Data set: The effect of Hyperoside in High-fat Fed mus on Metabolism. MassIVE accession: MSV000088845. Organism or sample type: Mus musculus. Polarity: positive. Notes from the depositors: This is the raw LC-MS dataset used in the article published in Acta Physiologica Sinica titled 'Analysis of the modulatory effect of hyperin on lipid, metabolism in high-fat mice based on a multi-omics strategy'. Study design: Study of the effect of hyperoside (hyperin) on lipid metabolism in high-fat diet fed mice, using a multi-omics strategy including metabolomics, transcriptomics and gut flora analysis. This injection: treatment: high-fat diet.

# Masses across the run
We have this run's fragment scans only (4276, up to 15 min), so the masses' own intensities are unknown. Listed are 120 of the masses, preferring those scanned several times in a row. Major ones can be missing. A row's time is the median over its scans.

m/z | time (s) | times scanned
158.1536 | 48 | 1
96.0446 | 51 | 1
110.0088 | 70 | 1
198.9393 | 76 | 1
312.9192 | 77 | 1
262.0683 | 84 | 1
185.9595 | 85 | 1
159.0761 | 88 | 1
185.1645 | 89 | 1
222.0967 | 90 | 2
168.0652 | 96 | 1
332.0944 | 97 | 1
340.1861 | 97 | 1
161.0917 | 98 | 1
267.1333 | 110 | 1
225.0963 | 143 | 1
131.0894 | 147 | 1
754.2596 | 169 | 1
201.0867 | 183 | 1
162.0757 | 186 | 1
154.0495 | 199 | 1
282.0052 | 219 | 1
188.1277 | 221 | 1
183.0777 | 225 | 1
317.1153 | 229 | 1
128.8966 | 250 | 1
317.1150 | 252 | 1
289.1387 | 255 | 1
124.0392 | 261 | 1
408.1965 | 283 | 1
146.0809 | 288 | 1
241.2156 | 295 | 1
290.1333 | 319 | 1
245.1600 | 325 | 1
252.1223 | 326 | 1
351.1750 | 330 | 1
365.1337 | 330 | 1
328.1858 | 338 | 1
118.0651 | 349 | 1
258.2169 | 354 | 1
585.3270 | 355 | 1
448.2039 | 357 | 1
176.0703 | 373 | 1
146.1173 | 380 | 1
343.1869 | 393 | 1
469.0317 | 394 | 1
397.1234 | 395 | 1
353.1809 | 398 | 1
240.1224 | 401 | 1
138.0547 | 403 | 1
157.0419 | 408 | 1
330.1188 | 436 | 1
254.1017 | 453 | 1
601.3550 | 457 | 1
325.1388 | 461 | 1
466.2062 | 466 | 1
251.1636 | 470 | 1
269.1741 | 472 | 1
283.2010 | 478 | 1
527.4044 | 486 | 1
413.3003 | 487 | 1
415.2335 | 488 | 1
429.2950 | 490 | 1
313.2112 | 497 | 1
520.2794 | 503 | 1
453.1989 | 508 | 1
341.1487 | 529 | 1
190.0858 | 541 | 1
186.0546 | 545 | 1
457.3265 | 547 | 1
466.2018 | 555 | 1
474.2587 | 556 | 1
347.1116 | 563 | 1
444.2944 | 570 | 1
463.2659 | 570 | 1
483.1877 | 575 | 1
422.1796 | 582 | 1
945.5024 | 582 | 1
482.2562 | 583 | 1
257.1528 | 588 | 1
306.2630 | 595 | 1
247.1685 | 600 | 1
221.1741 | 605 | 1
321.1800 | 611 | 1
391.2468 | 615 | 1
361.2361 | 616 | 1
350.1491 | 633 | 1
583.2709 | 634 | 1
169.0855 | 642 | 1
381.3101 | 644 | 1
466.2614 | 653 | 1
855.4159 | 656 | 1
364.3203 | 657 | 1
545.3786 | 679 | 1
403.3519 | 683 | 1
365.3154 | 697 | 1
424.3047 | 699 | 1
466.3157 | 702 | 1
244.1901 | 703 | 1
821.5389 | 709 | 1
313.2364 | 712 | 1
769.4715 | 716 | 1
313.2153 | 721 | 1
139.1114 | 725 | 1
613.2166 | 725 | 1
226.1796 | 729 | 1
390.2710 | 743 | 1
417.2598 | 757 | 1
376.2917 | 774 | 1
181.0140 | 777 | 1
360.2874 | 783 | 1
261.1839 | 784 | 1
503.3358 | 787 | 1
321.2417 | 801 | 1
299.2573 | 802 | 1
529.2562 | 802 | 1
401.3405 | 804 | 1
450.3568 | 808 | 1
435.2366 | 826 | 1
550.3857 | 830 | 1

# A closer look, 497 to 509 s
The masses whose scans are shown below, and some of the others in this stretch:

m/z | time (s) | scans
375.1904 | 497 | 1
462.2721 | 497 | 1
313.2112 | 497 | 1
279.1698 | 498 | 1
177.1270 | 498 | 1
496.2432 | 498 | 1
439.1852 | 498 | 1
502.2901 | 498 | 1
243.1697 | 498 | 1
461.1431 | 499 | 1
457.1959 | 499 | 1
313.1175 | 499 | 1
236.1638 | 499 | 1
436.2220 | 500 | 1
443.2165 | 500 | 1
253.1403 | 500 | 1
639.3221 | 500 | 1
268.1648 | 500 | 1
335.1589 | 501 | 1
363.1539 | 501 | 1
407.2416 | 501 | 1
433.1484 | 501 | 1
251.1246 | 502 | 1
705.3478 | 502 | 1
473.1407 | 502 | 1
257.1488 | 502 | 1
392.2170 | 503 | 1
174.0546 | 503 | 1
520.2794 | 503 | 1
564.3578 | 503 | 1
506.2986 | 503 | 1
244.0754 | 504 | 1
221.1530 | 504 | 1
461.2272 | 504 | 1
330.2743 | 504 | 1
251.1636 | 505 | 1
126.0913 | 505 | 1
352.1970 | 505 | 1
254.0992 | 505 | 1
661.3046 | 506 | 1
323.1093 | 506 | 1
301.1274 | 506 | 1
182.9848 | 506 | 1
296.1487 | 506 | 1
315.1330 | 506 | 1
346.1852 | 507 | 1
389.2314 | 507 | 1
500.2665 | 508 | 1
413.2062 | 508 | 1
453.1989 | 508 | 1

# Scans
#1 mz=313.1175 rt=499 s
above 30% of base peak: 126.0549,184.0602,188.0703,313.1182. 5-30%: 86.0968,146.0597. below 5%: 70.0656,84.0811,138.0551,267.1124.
Likely formula C17H16N2O4 ([M+H]+, ion C17H17N2O4+). Confidence 0.90.
Chance of each structure for C17H16N2O4 [M+H]+: Calipyridone C, Cc1cc(O)cc(=O)n1C(Cc1c[nH]c2ccccc12)C(=O)O, p=0.52; none of these, p=0.48
Peak formulas, by exact mass: 70.0656 C4H8N+; 126.0549 C6H8NO2+ (C11H9NO2 lost); 138.0551 C7H8NO2+ (C10H9NO2 lost); 146.0597 C9H8NO+ (C8H9NO3 lost); 184.0602 C8H10NO4+ (C9H7N lost); 188.0703 C11H10NO2+ (C6H7NO2 lost); 313.1182 precursor

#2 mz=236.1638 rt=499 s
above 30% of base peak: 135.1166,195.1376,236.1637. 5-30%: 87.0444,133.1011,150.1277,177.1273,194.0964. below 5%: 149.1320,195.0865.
Composition C14H22NO2+; not identified further. Confidence 0.96.
Peak formulas, by exact mass: 87.0444 C4H7O2+ (C10H15N lost); 133.1011 C10H13+ (C4H9NO2 lost); 135.1166 C10H15+ (C4H7NO2 lost); 149.1320 C11H17+ (C3H5NO2 lost); 150.1277 C10H16N+ (C4H6O2 lost); 177.1273 C12H17O+ (C2H5NO lost); 195.1376 C12H19O2+ (C2H3N lost); 236.1637 precursor

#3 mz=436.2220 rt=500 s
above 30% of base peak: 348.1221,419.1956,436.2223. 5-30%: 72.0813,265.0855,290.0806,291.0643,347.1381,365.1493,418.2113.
Likely formula C25H29N3O4 ([M+H]+, ion C25H30N3O4+). Confidence 0.87.
Chance of each structure for C25H29N3O4 [M+H]+: Cadabicine, O=C1C=Cc2ccc(O)c(c2)Oc2ccc(cc2)C=CC(=O)NCCCNCCCCN1, p=0.21; O=C1C=Cc2ccc(cc2)Oc2cc(ccc2O)C=CC(=O)NCCCNCCCCN1 (in silico), p=0.08; none of these, p=0.71
Peak formulas, by exact mass: 72.0813 C4H10N+; 265.0855 C17H13O3+ (C8H17N3O lost); 290.0806 C18H12NO3+ (C7H18N2O lost); 291.0643 C18H11O4+ (C7H19N3 lost); 347.1381 C21H19N2O3+ (C4H11NO lost); 348.1221 C21H18NO4+ (C4H12N2 lost); 365.1493 C21H21N2O4+ (C4H9N lost); 418.2113 C25H28N3O3+ (H2O lost); 419.1956 C25H27N2O4+ (NH3 lost); 436.2223 precursor

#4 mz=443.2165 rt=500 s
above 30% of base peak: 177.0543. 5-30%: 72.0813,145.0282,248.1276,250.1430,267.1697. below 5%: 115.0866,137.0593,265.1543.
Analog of Diferuloyl putrescine (COc1cc(C=CC(=O)NCCCCNC(=O)C=Cc2ccc(O)c(OC)c2)ccc1O); mass difference +2.0157, +H2. Likely C24H30N2O6, observed as [M+H]+. The link is tentative.
Peak formulas, by exact mass: 115.0866 C5H11N2O+; 145.0282 C9H5O2+; 177.0543 C10H9O3+; 248.1276 C14H18NO3+ (C10H13NO3 lost); 250.1430 C14H20NO3+ (C10H11NO3 lost); 265.1543 C14H21N2O3+ (C10H10O3 lost); 267.1697 C14H23N2O3+ (C10H8O3 lost)

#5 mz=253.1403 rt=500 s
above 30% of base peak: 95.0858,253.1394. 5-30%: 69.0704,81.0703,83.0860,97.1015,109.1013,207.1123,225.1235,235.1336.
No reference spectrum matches. No confident formula. Fragments with one fitting formula: 109.1013 C8H13+, 97.1015 C7H13+, 95.0858 C7H11+, 83.0860 C6H11+, 81.0703 C6H9+.

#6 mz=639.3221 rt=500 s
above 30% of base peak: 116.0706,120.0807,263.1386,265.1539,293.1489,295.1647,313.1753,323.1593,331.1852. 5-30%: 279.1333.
Likely formula C30H46N4O11 ([M+H]+, ion C30H47N4O11+). Confidence 0.95. Likely class: Carboxylic acids and derivatives.
Chance of each structure for C30H46N4O11 [M+H]+: CC(C)CC(NC(=O)C(NCC(=O)C(O)C(O)C(O)CO)C(C)O)C(=O)NC(Cc1ccccc1)C(=O)N1CCCC1C(=O)O (in silico), p=0.18; none of these, p=0.82
Peak formulas, by exact mass: 116.0706 C5H10NO2+; 120.0807 C8H10N+; 263.1386 C14H19N2O3+; 265.1539 C14H21N2O3+; 279.1333 C14H19N2O4+; 293.1489 C15H21N2O4+; 295.1647 C15H23N2O4+; 313.1753 C15H25N2O5+; 323.1593 C16H23N2O5+

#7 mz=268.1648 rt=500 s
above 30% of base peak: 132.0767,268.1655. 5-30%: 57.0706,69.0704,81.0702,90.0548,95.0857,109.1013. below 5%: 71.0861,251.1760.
Likely formula C13H21N3O3 ([M+H]+, ion C13H22N3O3+). Confidence 0.71. Likely class: Carboxylic acids and derivatives.
Peak formulas, by exact mass: 57.0706 C4H9+; 69.0704 C5H9+ (C8H13N3O3 lost); 71.0861 C5H11+ (C8H11N3O3 lost); 81.0702 C6H9+ (C7H13N3O3 lost); 90.0548 C3H8NO2+ (C10H14N2O lost); 95.0857 C7H11+ (C6H11N3O3 lost); 109.1013 C8H13+ (C5H9N3O3 lost); 132.0767 C4H10N3O2+ (C9H12O lost); 268.1655 precursor

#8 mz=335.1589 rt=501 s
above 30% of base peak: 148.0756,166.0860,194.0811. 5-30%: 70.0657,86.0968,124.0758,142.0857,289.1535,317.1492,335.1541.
Likely formula C17H22N2O5 ([M+H]+, ion C17H23N2O5+). Confidence 0.74.
Peak formulas, by exact mass: 70.0657 C4H8N+; 86.0968 C5H12N+; 124.0758 C7H10NO+; 142.0857 C7H12NO2+ (C10H11NO3 lost); 148.0756 C9H10NO+ (C8H13NO4 lost); 166.0860 C9H12NO2+ (C8H11NO3 lost); 194.0811 C10H12NO3+ (C7H11NO2 lost); 317.1492 C17H21N2O4+ (H2O lost)

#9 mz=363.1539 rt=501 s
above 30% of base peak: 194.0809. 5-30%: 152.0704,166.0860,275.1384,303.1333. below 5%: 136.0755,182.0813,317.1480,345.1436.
Tentative composition C18H23N2O6+. Confidence 0.50.
Peak formulas, by exact mass: 152.0704 C8H10NO2+; 166.0860 C9H12NO2+ (C9H11NO4 lost); 194.0809 C10H12NO3+ (C8H11NO3 lost); 275.1384 C15H19N2O3+ (C3H4O3 lost); 303.1333 C16H19N2O4+ (C2H4O2 lost)

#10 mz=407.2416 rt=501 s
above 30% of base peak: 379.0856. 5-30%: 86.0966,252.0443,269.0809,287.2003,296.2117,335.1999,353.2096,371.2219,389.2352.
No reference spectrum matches. No confident formula. Losses from the precursor: 2 H2O to 371.2219, 3 H2O to 353.2096. Fragments with one fitting formula: 86.0966 C5H12N+.

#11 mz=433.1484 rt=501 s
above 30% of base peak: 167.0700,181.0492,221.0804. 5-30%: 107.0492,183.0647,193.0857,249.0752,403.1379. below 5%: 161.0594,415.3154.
Likely formula C22H24O9 ([M+H]+, ion C22H25O9+). Confidence 0.81.
Chance of each structure: COc1cc(C2OC(=O)C3C(c4cc(OC)c(O)c(OC)c4)OCC23)cc(OC)c1O as [M+H]+ (in silico), p=0.08; COc1cc(C2OC(O)C3C(c4cc(OC)c(O)c(OC)c4)OC(O)C23)cc(OC)c1O as [M+H-H2O]+, p=0.05; none of these, p=0.87
Peak formulas, by exact mass: 107.0492 C7H7O+; 161.0594 C10H9O2+; 167.0700 C9H11O3+; 181.0492 C9H9O4+; 183.0647 C9H11O4+; 193.0857 C11H13O3+; 221.0804 C12H13O4+; 249.0752 C13H13O5+ (C9H12O4 lost); 403.1379 C21H23O8+ (CH2O lost)

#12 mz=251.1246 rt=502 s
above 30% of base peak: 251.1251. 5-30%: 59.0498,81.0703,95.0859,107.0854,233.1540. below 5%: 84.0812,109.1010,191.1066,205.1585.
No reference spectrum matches. No confident formula. Fragments with one fitting formula: 109.1010 C8H13+, 107.0854 C8H11+, 95.0859 C7H11+, 84.0812 C5H10N+, 81.0703 C6H9+.

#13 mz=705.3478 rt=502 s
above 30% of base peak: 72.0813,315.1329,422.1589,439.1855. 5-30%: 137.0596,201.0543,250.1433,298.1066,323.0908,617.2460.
Likely formula C38H48N4O9 ([M+H]+, ion C38H49N4O9+). Confidence 0.75.
Peak formulas, by exact mass: 72.0813 C4H10N+; 137.0596 C8H9O2+; 201.0543 C12H9O3+; 250.1433 C14H20NO3+; 298.1066 C17H16NO4+; 323.0908 C19H15O5+; 422.1589 C24H24NO6+; 439.1855 C24H27N2O6+

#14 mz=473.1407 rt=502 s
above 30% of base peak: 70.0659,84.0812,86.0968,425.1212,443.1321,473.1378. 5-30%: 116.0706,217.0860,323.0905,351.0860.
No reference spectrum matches. No confident formula. Losses from the precursor: CH2O to 443.1321. Fragments with one fitting formula: 116.0706 C5H10NO2+, 86.0968 C5H12N+, 84.0812 C5H10N+.

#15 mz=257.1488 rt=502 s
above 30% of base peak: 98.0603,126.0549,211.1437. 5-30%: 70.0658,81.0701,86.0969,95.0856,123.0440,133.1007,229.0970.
Likely formula C12H20N2O4 ([M+H]+, ion C12H21N2O4+). Confidence 0.88. Likely class: Carboxylic acids and derivatives.
Chance of each structure for C12H20N2O4 [M+H]+: CCC(C)C(NC(=O)CN1CCCC1=O)C(=O)O, p=0.16; CCC(C)C(NC(=O)C1CCCN1C=O)C(=O)O (in silico), p=0.12; none of these, p=0.72
Peak formulas, by exact mass: 70.0658 C4H8N+ (C8H13NO4 lost); 81.0701 C6H9+ (C6H12N2O4 lost); 86.0969 C5H12N+ (C7H9NO4 lost); 95.0856 C7H11+ (C5H10N2O4 lost); 98.0603 C5H8NO+ (C7H13NO3 lost); 123.0440 C7H7O2+ (C5H14N2O2 lost); 126.0549 C6H8NO2+ (C6H13NO2 lost); 133.1007 C10H13+ (C2H8N2O4 lost); 211.1437 C11H19N2O2+ (CH2O2 lost)

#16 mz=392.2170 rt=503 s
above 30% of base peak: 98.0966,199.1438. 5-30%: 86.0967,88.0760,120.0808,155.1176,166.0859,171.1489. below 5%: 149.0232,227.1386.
Tentative composition C20H30N3O5+. Confidence 0.62.
Peak formulas, by exact mass: 86.0967 C5H12N+; 88.0760 C4H10NO+; 98.0966 C6H12N+; 120.0808 C8H10N+; 155.1176 C8H15N2O+; 166.0859 C9H12NO2+; 171.1489 C9H19N2O+; 199.1438 C10H19N2O2+ (C10H11NO3 lost); 227.1386 C11H19N2O3+ (C9H11NO2 lost)

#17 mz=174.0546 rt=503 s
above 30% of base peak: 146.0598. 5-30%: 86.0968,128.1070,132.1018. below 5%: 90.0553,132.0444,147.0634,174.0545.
Likely formula C10H7NO2 ([M+H]+, ion C10H8NO2+). Confidence 0.70.
Chance of each structure: N-Phenylmaleimide, O=C1C=CC(=O)N1c1ccccc1 as [M+H]+, p=0.09; (2-oxo-2,3-dihydro-1H-indol-3-yl)acetic acid, O=C(O)CC1C(O)=Nc2ccccc21 as [M+H-H2O]+, p=0.06; none of these, p=0.85
Peak formulas, by exact mass: 146.0598 C9H8NO+ (CO lost); 174.0545 precursor

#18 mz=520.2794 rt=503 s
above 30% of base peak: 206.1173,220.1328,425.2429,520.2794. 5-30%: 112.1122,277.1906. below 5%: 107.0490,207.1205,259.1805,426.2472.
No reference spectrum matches. Candidate ion formulas, none certain: C30H38N3O5+ 0.51. Top candidate: [M+H]+ of C30H37N3O5. Under C30H38N3O5+: peaks explained: 425.2429 C25H33N2O4+, 277.1906 C16H25N2O2+, 220.1328 C13H18NO2+, 206.1173 C12H16NO2+, 112.1122 C7H14N+.

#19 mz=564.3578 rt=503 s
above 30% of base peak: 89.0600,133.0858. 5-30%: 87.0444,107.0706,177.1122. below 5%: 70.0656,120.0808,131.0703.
Tentative: dodecaethylene glycol (C24H50O13, [M+NH4]+), O(CCOCCOCCO)CCOCCOCCOCCOCCOCCOCCOCCOCCO, or a close isomer. Compound class: Organic oxygen compounds > Organooxygen compounds.
Peak formulas, by exact mass: 87.0444 C4H7O2+; 89.0600 C4H9O2+; 131.0703 C6H11O3+; 133.0858 C6H13O3+; 177.1122 C8H17O4+

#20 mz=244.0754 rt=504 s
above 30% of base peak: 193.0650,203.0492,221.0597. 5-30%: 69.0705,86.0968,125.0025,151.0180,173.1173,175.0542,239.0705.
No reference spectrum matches. No confident formula. Fragments with one fitting formula: 86.0968 C5H12N+.

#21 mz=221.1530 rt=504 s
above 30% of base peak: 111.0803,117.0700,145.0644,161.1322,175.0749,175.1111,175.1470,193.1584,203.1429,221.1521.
Likely formula C14H20O2 ([M+H]+, ion C14H21O2+). Confidence 0.82.
Peak formulas, by exact mass: 111.0803 C7H11O+ (C7H10O lost); 117.0700 C9H9+ (C5H12O2 lost); 161.1322 C12H17+ (C2H4O2 lost); 175.1111 C12H15O+ (C2H6O lost); 193.1584 C13H21O+ (CO lost); 203.1429 C14H19O+ (H2O lost); 221.1521 precursor

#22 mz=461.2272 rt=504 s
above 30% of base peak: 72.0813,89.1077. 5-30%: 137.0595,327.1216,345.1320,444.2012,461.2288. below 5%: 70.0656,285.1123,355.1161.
Composition C24H33N2O7+; not identified further. This ion alone may not settle the call. Confidence 0.91.
Peak formulas, by exact mass: 70.0656 C4H8N+; 72.0813 C4H10N+; 89.1077 C4H13N2+; 137.0595 C8H9O2+; 444.2012 C24H30NO7+ (NH3 lost); 461.2288 precursor

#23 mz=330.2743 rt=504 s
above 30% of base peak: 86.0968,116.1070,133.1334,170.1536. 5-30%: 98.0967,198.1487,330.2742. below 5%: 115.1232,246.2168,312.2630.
Likely formula C17H35N3O3 ([M+H]+, ion C17H36N3O3+). Confidence 0.98. Likely class: Carboxylic acids and derivatives.
Peak formulas, by exact mass: 86.0968 C5H12N+; 98.0967 C6H12N+; 115.1232 C6H15N2+; 116.1070 C6H14NO+; 133.1334 C6H17N2O+ (C11H19NO2 lost); 170.1536 C10H20NO+ (C7H16N2O2 lost); 198.1487 C11H20NO2+ (C6H16N2O lost); 330.2742 precursor

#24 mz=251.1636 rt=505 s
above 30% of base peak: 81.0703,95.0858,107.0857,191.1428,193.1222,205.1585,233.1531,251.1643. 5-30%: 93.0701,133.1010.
Composition C15H23O3+; not identified further. Confidence 1.00.
Peak formulas, by exact mass: 81.0703 C6H9+ (C9H14O3 lost); 93.0701 C7H9+ (C8H14O3 lost); 95.0858 C7H11+ (C8H12O3 lost); 107.0857 C8H11+ (C7H12O3 lost); 133.1010 C10H13+ (C5H10O3 lost); 191.1428 C13H19O+ (C2H4O2 lost); 193.1222 C12H17O2+ (C3H6O lost); 205.1585 C14H21O+ (CH2O2 lost); 233.1531 C15H21O2+ (H2O lost); 251.1643 precursor

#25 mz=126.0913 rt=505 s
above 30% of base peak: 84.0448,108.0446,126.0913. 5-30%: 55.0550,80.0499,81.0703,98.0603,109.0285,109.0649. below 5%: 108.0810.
Likely formula C7H11NO ([M+H]+, ion C7H12NO+). Confidence 0.72.
Peak formulas, by exact mass: 55.0550 C4H7+ (C3H5NO lost); 80.0499 C5H6N+ (C2H6O lost); 81.0703 C6H9+ (CH3NO lost); 84.0448 C4H6NO+ (C3H6 lost); 98.0603 C5H8NO+ (C2H4 lost); 108.0810 C7H10N+ (H2O lost); 109.0649 C7H9O+ (NH3 lost); 126.0913 precursor

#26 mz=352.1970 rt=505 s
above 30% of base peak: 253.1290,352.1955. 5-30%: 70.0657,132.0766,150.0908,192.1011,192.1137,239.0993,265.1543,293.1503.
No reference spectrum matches. No confident formula. Fragments with one fitting formula: 150.0908 C9H12NO+.

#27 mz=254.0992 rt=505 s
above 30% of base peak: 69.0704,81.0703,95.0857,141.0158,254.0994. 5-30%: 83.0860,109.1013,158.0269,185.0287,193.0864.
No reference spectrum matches. No confident formula. Fragments with one fitting formula: 95.0857 C7H11+, 81.0703 C6H9+.

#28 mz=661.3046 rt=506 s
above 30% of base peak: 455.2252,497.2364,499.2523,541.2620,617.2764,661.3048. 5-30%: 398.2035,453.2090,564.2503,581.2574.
Tentative composition C30H46N4NaO11+. Confidence 0.68.
Peak formulas, by exact mass: 499.2523 C24H36N4NaO6+ (C6H10O5 lost); 661.3048 precursor

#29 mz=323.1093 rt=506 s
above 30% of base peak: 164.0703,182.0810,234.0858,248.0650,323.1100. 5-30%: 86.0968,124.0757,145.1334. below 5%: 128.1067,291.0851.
Tentative composition C14H20NaO7+. This ion alone may not settle the call. Much of the strong signal is not assigned to this ion.

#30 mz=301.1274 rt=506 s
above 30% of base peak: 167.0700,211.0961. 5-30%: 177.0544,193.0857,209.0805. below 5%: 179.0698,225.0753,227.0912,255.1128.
Tentative composition C14H21O7+. Confidence 0.73.
Chance of each structure for C14H20O7 [M+H]+: COc1cc(CCC(=O)OCC(O)CO)cc(OC)c1O (in silico), p=0.11; none of these, p=0.89
Peak formulas, by exact mass: 167.0700 C9H11O3+ (C5H10O4 lost); 193.0857 C11H13O3+ (C3H8O4 lost); 209.0805 C11H13O4+ (C3H8O3 lost); 211.0961 C11H15O4+ (C3H6O3 lost); 225.0753 C11H13O5+ (C3H8O2 lost)

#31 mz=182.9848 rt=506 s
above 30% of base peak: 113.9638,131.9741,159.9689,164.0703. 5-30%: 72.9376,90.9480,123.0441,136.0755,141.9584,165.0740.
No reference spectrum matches. No confident formula.

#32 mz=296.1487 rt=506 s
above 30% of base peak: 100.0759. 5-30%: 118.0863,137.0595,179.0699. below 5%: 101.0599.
Composition C15H22NO5+; not identified further. Confidence 1.00. Likely class: Phenols.
Peak formulas, by exact mass: 100.0759 C5H10NO+ (C10H12O4 lost); 101.0599 C5H9O2+ (C10H13NO3 lost); 118.0863 C5H12NO2+ (C10H10O3 lost); 137.0595 C8H9O2+ (C7H13NO3 lost); 179.0699 C10H11O3+ (C5H11NO2 lost)

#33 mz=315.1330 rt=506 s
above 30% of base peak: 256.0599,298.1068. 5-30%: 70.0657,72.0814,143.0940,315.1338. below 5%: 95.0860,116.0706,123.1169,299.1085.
Tentative composition C17H19N2O4+. Confidence 0.53.
Peak formulas, by exact mass: 70.0657 C4H8N+; 72.0814 C4H10N+; 116.0706 C5H10NO2+ (C12H9NO2 lost); 123.1169 C9H15+ (C8H4N2O4 lost); 256.0599 C14H10NO4+ (C3H9N lost); 298.1068 C17H16NO4+ (NH3 lost); 315.1338 precursor

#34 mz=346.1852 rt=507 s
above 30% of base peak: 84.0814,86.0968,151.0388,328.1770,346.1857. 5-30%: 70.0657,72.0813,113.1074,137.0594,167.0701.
Tentative composition C16H28NO7+. Confidence 0.78.
Peak formulas, by exact mass: 70.0657 C4H8N+; 72.0813 C4H10N+; 84.0814 C5H10N+; 86.0968 C5H12N+; 137.0594 C8H9O2+; 151.0388 C8H7O3+; 167.0701 C9H11O3+ (C7H17NO4 lost); 346.1857 precursor

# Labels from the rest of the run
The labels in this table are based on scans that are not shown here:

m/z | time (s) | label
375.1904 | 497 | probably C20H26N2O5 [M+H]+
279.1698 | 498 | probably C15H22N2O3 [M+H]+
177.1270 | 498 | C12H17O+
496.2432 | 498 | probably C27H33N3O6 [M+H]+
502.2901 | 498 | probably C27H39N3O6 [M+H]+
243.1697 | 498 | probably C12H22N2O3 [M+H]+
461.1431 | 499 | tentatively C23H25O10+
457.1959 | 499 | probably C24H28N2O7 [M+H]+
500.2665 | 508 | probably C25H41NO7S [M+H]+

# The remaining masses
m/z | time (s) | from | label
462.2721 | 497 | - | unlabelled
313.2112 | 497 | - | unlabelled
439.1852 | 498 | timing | probably [M+H-H2O]+ of the molecule that gives 457.1959 (C24H28N2O7)
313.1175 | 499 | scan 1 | probably C17H16N2O4 [M+H]+
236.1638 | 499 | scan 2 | C14H22NO2+
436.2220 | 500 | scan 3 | probably C25H29N3O4 [M+H]+
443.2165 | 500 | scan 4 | probably C24H30N2O6 [M+H]+
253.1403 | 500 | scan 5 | unlabelled
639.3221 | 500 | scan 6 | probably C30H46N4O11 [M+H]+
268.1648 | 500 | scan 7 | probably C13H21N3O3 [M+H]+
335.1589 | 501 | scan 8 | probably C17H22N2O5 [M+H]+
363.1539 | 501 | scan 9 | tentatively C18H23N2O6+
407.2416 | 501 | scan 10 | unlabelled
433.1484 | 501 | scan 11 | probably C22H24O9 [M+H]+
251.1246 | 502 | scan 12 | unlabelled
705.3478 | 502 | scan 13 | probably C38H48N4O9 [M+H]+
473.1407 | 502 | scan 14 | unlabelled
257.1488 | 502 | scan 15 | probably C12H20N2O4 [M+H]+
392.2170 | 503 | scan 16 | tentatively C20H30N3O5+
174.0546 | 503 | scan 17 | probably C10H7NO2 [M+H]+
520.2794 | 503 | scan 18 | unlabelled
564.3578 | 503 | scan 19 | tentatively dodecaethylene glycol or an isomer, C24H50O13 [M+NH4]+, usually a lab contaminant
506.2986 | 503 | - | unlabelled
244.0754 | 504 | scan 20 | unlabelled
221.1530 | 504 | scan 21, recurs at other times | probably C14H20O2 [M+H]+ (perhaps background, or a peak's tail)
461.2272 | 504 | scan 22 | probably C24H33N2O7+
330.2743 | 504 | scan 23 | probably C17H35N3O3 [M+H]+
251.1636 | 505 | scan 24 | C15H23O3+
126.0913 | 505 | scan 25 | probably C7H11NO [M+H]+
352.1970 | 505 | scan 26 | unlabelled
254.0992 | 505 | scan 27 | unlabelled
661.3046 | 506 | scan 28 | tentatively C30H46N4NaO11+
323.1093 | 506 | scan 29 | tentatively C14H20NaO7+ (the spectrum may be mixed)
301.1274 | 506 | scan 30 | tentatively C14H21O7+
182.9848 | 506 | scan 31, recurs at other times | unlabelled (perhaps background, or a peak's tail)
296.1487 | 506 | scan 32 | C15H22NO5+
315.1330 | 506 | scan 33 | tentatively C17H19N2O4+
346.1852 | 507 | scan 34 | tentatively C16H28NO7+
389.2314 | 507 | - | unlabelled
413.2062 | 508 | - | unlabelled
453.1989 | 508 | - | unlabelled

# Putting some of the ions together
- At 499 s, 2 masses probably come from one molecule, C24H28N2O7: 457.1959 [M+H]+ and 439.1852 [M+H-H2O]+.